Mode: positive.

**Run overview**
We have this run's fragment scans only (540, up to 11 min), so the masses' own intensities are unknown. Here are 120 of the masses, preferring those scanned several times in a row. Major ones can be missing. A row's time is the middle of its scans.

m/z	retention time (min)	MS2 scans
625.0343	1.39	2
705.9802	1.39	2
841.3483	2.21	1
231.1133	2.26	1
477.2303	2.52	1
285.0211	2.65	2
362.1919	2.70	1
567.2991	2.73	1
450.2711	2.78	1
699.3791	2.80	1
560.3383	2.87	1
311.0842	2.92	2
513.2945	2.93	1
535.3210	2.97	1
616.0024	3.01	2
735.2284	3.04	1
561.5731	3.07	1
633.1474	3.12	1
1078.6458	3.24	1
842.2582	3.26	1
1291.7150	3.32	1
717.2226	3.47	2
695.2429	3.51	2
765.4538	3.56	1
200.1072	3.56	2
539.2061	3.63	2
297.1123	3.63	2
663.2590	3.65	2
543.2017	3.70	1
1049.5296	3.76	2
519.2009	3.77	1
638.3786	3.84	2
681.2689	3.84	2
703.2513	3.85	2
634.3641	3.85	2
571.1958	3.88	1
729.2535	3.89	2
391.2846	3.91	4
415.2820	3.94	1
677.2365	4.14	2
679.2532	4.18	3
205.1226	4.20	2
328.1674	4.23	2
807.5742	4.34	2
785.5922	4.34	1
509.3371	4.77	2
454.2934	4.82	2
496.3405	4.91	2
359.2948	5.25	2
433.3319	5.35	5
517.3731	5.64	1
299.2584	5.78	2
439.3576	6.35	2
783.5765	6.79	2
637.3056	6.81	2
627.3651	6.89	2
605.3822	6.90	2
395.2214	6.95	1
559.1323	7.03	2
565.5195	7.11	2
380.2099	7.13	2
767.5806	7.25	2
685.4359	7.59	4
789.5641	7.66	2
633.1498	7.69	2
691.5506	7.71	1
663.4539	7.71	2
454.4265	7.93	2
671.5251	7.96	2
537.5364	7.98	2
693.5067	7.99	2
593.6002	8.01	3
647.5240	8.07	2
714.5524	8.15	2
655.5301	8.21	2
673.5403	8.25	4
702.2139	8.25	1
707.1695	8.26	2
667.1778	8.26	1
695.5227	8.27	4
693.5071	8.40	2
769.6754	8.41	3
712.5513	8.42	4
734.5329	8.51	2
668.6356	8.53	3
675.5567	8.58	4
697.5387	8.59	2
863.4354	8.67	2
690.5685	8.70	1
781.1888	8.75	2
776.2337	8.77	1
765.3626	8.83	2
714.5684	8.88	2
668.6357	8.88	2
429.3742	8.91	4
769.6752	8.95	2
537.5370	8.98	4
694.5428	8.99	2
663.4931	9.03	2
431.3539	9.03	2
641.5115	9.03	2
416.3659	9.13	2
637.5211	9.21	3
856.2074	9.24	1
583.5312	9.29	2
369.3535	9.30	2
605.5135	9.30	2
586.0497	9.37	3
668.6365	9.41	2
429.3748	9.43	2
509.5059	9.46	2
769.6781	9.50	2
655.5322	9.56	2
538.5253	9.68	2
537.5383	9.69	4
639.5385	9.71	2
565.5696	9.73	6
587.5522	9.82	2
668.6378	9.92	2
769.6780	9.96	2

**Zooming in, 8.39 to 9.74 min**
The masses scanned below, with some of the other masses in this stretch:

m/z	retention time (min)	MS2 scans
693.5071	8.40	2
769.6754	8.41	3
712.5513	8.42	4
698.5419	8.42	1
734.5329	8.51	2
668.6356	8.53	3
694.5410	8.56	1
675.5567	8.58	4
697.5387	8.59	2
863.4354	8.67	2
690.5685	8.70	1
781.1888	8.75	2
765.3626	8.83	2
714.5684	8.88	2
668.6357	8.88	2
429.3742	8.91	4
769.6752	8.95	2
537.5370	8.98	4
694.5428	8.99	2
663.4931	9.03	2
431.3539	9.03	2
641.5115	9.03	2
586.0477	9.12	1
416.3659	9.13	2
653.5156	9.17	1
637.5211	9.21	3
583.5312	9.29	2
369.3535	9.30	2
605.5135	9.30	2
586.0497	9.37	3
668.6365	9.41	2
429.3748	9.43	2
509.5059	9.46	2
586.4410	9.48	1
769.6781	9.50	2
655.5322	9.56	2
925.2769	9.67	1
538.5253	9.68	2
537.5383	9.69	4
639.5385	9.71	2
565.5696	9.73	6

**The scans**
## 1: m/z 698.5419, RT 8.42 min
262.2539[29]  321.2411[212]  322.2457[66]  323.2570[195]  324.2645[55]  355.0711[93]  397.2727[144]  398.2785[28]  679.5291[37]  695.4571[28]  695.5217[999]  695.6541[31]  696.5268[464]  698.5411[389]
Tentative composition C42H74NaO6+. The selected precursor is its M+1 isotope peak.

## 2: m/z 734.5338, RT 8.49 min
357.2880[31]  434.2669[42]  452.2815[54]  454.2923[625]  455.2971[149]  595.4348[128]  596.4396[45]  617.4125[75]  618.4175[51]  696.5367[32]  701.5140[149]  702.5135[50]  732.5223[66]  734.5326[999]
Tentative composition C41H72N3O8+. This scan alone may not settle the call.
Peak assignments:
m/z 434.2669 C23H36N3O5+
m/z 454.2923 C23H40N3O6+
m/z 734.5326 precursor
Ranked candidates for C41H71N3O8 [M+H]+:
CCCCCCCCOC(=O)CCC(C)C1CCC2C3C(OC(=O)CCN)CC4CC(OC(=O)CCN)CCC4(C)C3CC(OC(=O)CCN)C12C: 29%
other: 71%

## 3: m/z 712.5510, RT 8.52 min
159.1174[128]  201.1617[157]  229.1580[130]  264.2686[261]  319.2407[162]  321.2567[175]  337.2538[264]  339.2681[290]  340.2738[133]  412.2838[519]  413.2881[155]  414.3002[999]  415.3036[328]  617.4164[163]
[M+H]+ of C44H73NO6; a weak lead is CCCCCC=CCC=CCCCCCCCC(=O)OC1CCC2(C)C(CCC3C2CC(O)C2(C)C(C(C)CCC(=O)NCC(=O)O)CCC32)C1 or something close to it. Class: Steroids and steroid derivatives.
Peak assignments:
m/z 159.1174 C12H15+
m/z 229.1580 C16H21O+
m/z 264.2686 C18H34N+
m/z 321.2567 C24H33+
m/z 337.2538 C24H33O+
m/z 339.2681 C24H35O+
m/z 412.2838 C26H38NO3+
m/z 414.3002 C26H40NO3+
Ranked candidates for C44H73NO6 [M+H]+:
CCCCCC=CCC=CCCCCCCCC(=O)OC1CCC2(C)C(CCC3C2CC(O)C2(C)C(C(C)CCC(=O)NCC(=O)O)CCC32)C1: 39%
CCCCCC=CCC=CCCCCCCCC(=O)OC1CCC2(C)C(C1)CC(O)C1C2CCC2(C)C(C(C)CCC(=O)NCC(=O)O)CCC12 (in silico): 3%
other: 58%

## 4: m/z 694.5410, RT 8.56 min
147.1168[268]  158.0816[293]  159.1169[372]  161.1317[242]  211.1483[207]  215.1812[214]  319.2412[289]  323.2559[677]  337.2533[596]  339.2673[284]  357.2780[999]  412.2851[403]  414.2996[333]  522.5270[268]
Tentative composition C44H72NO5+. This scan alone may not settle the call.
Peak assignments:
m/z 147.1168 C11H15+
m/z 158.0816 C7H12NO3+
m/z 159.1169 C12H15+
m/z 211.1483 C16H19+
m/z 319.2412 C24H31+
m/z 337.2533 C24H33O+
m/z 339.2673 C24H35O+
m/z 357.2780 C24H37O2+
m/z 412.2851 C26H38NO3+
m/z 414.2996 C26H40NO3+

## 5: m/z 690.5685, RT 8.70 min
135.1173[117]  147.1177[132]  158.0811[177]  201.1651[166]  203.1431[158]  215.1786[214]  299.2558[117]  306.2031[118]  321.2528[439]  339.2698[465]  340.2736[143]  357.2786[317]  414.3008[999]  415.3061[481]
Tentative composition C42H76NO6+.
Peak assignments:
m/z 135.1173 C10H15+
m/z 147.1177 C11H15+
m/z 158.0811 C7H12NO3+
m/z 201.1651 C15H21+
m/z 203.1431 C14H19O+
m/z 339.2698 C24H35O+
m/z 357.2786 C24H37O2+

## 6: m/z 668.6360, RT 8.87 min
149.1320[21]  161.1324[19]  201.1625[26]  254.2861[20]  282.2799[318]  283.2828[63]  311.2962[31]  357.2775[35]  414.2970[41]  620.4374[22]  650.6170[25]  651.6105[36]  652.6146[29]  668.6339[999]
Composition C45H82NO2+; not identified further. This scan alone may not settle the call.
Peak assignments:
m/z 149.1320 C11H17+
m/z 161.1324 C12H17+
m/z 282.2799 C18H36NO+
m/z 311.2962 C20H39O2+
m/z 651.6105 C45H79O2+ (NH3 lost)
m/z 668.6339 precursor

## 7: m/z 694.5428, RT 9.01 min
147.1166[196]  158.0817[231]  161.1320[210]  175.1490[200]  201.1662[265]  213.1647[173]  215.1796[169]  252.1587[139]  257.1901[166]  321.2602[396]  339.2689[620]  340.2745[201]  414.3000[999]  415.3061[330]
[M+H-H2O]+ of C44H73NO6; a weak lead is CCCCCC=CCC=CCCCCCCCC(=O)OC1CCC2(C)C(CCC3C2CC(O)C2(C)C(C(C)CCC(=O)NCC(=O)O)CCC32)C1 or something close to it.
Peak assignments:
m/z 147.1166 C11H15+
m/z 158.0817 C7H12NO3+
m/z 161.1320 C12H17+
m/z 175.1490 C13H19+
m/z 213.1647 C16H21+
m/z 215.1796 C16H23+
m/z 252.1587 C14H22NO3+
m/z 257.1901 C18H25O+
m/z 339.2689 C24H35O+
m/z 414.3000 C26H40NO3+

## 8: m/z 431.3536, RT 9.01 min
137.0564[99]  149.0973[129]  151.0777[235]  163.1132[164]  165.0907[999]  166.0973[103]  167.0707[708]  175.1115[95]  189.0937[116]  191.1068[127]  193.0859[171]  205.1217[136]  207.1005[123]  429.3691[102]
Tentative composition C28H47O3+. This scan alone may not settle the call.
Peak assignments:
m/z 149.0973 C10H13O+
m/z 165.0907 C10H13O2+
m/z 167.0707 C9H11O3+
m/z 175.1115 C12H15O+
m/z 191.1068 C12H15O2+
m/z 193.0859 C11H13O3+
m/z 205.1217 C13H17O2+
Ranked candidates for C28H46O3 [M+H]+:
CC1=C(C)C2=C(CCC(C)(CCCC(C)CCCC(C)CCCC(C)C)O2)C(=O)C1=O: 7%
CC(=CCC1=C(O)C(C)=C(C)C(=O)C1=O)CCCC(C)CCCC(C)CCCC(C)C: 4%
Cc1c(O)cc2c(c1C)OC(C)(CCCC(C)CCCC(C)CCCC(C)C)CC2=O: 3%
other: 86%

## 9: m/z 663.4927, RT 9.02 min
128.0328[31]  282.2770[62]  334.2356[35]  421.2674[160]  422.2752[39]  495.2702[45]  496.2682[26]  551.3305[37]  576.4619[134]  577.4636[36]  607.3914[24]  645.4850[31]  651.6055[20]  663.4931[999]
[M+Na]+ of C36H68N2O7; a weak lead is Topostin D (D640), CCCCCCCCCCCCCC(CC(=O)NCC(=O)NC(CO)C(=O)O)OC(=O)CCCCCCCCCCCC(C)C or something close to it.
Peak assignments:
m/z 128.0328 C3H7NNaO3+
m/z 334.2356 C18H33NNaO3+
m/z 421.2674 C21H38N2NaO5+
m/z 645.4850 C36H66N2NaO6+ (H2O lost)
m/z 663.4931 precursor

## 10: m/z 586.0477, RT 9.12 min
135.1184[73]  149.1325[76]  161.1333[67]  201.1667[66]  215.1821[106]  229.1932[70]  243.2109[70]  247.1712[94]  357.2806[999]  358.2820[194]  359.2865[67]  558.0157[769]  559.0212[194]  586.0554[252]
Precursor loses C2H4 to 558.0157. Low-mass fragments fit 161.1333 C12H17+, 149.1325 C11H17+.

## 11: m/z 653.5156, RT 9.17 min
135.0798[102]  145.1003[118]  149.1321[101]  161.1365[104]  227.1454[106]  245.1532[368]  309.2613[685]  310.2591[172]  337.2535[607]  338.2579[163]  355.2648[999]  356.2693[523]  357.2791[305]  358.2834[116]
Low-mass fragments fit 149.1321 C11H17+.

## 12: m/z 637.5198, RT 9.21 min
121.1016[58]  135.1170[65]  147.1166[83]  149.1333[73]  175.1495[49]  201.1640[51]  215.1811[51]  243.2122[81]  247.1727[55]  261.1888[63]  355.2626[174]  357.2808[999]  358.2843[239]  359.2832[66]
[M+H-H2O]+ of C42H70O5; a weak lead is CCCCCC=CCC=CCCCCCCCC(=O)OC1CCC2(C)C(CCC3C2CC(O)C2(C)C(C(C)CCC(=O)O)CCC32)C1 or something close to it.
Peak assignments:
m/z 121.1016 C9H13+
m/z 135.1170 C10H15+
m/z 147.1166 C11H15+
m/z 149.1333 C11H17+
m/z 201.1640 C15H21+
m/z 243.2122 C18H27+
m/z 355.2626 C24H35O2+
m/z 357.2808 C24H37O2+

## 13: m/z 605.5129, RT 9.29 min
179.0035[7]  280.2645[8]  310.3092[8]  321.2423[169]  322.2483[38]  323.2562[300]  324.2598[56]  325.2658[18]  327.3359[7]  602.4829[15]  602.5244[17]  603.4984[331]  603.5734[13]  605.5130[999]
Likely formula C36H70O5 ([M+Na]+, ion C36H70NaO5+). Class: Fatty Acyls. This ion alone may not settle the call.
Peak assignments:
m/z 321.2423 C20H33O3+
m/z 323.2562 C18H36NaO3+
m/z 605.5130 precursor

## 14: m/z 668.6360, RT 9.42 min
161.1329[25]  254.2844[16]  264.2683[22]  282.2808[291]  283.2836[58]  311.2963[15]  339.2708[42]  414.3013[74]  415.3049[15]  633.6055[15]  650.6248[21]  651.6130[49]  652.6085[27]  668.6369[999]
Tentative composition C45H82NO2+. This scan alone may not settle the call.
Peak assignments:
m/z 161.1329 C12H17+
m/z 254.2844 C17H36N+
m/z 264.2683 C18H34N+
m/z 282.2808 C18H36NO+
m/z 311.2963 C20H39O2+
m/z 650.6248 C45H80NO+ (H2O lost)
m/z 668.6369 precursor

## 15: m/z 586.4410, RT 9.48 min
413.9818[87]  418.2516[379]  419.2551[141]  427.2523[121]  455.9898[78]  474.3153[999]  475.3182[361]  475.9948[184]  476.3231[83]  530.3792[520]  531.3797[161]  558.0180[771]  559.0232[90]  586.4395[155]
Likely formula C36H60NO3P ([M+H]+, ion C36H61NO3P+). Class: Benzene and substituted derivatives. This scan alone may not settle the call.
Peak assignments:
m/z 418.2516 C24H37NO3P+ (C12H24 lost)
m/z 474.3153 C28H45NO3P+ (C8H16 lost)
m/z 530.3792 C32H53NO3P+ (C4H8 lost)
m/z 586.4395 precursor
Ranked candidates for C36H60NO3P [M+H]+:
CCCCN(CCCC)P(=O)(Oc1ccc(C(C)(C)C)cc1C(C)(C)C)Oc1ccc(C(C)(C)C)cc1C(C)(C)C (in silico): 9%
CC(C)(C)c1cc(C(C)(C)C)c(OP(N)(=O)Oc2c(C(C)(C)C)cc(C(C)(C)C)cc2C(C)(C)C)c(C(C)(C)C)c1 (in silico): 3%
other: 88%

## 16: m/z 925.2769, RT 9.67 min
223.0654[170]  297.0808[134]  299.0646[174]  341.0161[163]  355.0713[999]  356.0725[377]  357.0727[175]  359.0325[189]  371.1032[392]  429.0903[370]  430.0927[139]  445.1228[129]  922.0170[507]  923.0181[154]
Likely siloxane background ion.

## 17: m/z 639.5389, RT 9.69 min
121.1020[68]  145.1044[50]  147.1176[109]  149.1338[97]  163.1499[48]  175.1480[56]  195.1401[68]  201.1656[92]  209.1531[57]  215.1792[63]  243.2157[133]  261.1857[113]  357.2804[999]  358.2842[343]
Low-mass fragments fit 147.1176 C11H15+, 121.1020 C9H13+.

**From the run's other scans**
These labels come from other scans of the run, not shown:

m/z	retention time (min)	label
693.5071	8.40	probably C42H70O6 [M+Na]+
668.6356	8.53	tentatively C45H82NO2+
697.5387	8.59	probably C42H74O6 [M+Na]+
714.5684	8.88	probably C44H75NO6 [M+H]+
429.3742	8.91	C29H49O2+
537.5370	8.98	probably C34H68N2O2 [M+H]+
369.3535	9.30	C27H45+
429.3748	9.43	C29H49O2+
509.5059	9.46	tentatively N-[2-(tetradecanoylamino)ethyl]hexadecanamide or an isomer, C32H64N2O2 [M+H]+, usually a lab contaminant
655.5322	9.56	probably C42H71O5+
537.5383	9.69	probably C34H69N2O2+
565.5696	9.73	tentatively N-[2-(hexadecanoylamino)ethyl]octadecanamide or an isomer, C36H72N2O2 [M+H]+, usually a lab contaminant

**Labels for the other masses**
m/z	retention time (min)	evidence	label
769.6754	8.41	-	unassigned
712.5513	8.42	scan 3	tentatively CCCCCC=CCC=CCCCCCCCC(=O)OC1CCC2(C)C(CCC3C2CC(O)C2(C)C(C(C)CCC(=O)NCC(=O)O)CCC32)C1 or an isomer, C44H73NO6 [M+H]+
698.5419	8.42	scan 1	perhaps an isotope peak of C42H74NaO6+
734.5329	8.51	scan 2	tentatively C41H72N3O8+
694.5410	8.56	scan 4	tentatively C44H72NO5+
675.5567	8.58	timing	probably [M+H]+ of the molecule that gives 697.5387 (C42H74O6)
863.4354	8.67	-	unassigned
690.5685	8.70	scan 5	tentatively C42H76NO6+
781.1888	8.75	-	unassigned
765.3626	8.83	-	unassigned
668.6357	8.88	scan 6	probably C45H82NO2+
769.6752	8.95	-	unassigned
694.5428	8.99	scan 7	tentatively CCCCCC=CCC=CCCCCCCCC(=O)OC1CCC2(C)C(CCC3C2CC(O)C2(C)C(C(C)CCC(=O)NCC(=O)O)CCC32)C1 or an isomer, C44H73NO6 [M+H-H2O]+
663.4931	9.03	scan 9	tentatively Topostin D (D640) or an isomer, C36H68N2O7 [M+Na]+
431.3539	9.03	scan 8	tentatively C28H47O3+
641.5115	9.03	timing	probably [M+H]+ of the molecule that gives 663.4931 (tentatively Topostin D (D640) or an isomer)
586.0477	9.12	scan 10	unassigned
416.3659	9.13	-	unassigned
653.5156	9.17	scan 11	unassigned
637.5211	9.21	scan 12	tentatively CCCCCC=CCC=CCCCCCCCC(=O)OC1CCC2(C)C(CCC3C2CC(O)C2(C)C(C(C)CCC(=O)O)CCC32)C1 or an isomer, C42H70O5 [M+H-H2O]+
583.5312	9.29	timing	probably [M+H]+ of the molecule that gives 605.5135 (C36H70O5)
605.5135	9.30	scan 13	probably C36H70O5 [M+Na]+
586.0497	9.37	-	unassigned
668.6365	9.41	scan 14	tentatively C45H82NO2+
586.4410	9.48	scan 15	probably C36H60NO3P [M+H]+
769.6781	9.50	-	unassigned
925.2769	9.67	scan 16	probably a siloxane background ion
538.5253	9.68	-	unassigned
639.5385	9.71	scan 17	unassigned

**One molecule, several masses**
- At 8.59 min, 2 masses probably come from one molecule, C42H74O6: 697.5387 [M+Na]+ and 675.5567 [M+H]+.
- At 9.03 min, 2 masses probably come from one molecule, tentatively Topostin D (D640) or an isomer (C36H68N2O7): 663.4931 [M+Na]+ and 641.5115 [M+H]+.
- At 9.30 min, 2 masses probably come from one molecule, C36H70O5: 605.5135 [M+Na]+ and 583.5312 [M+H]+.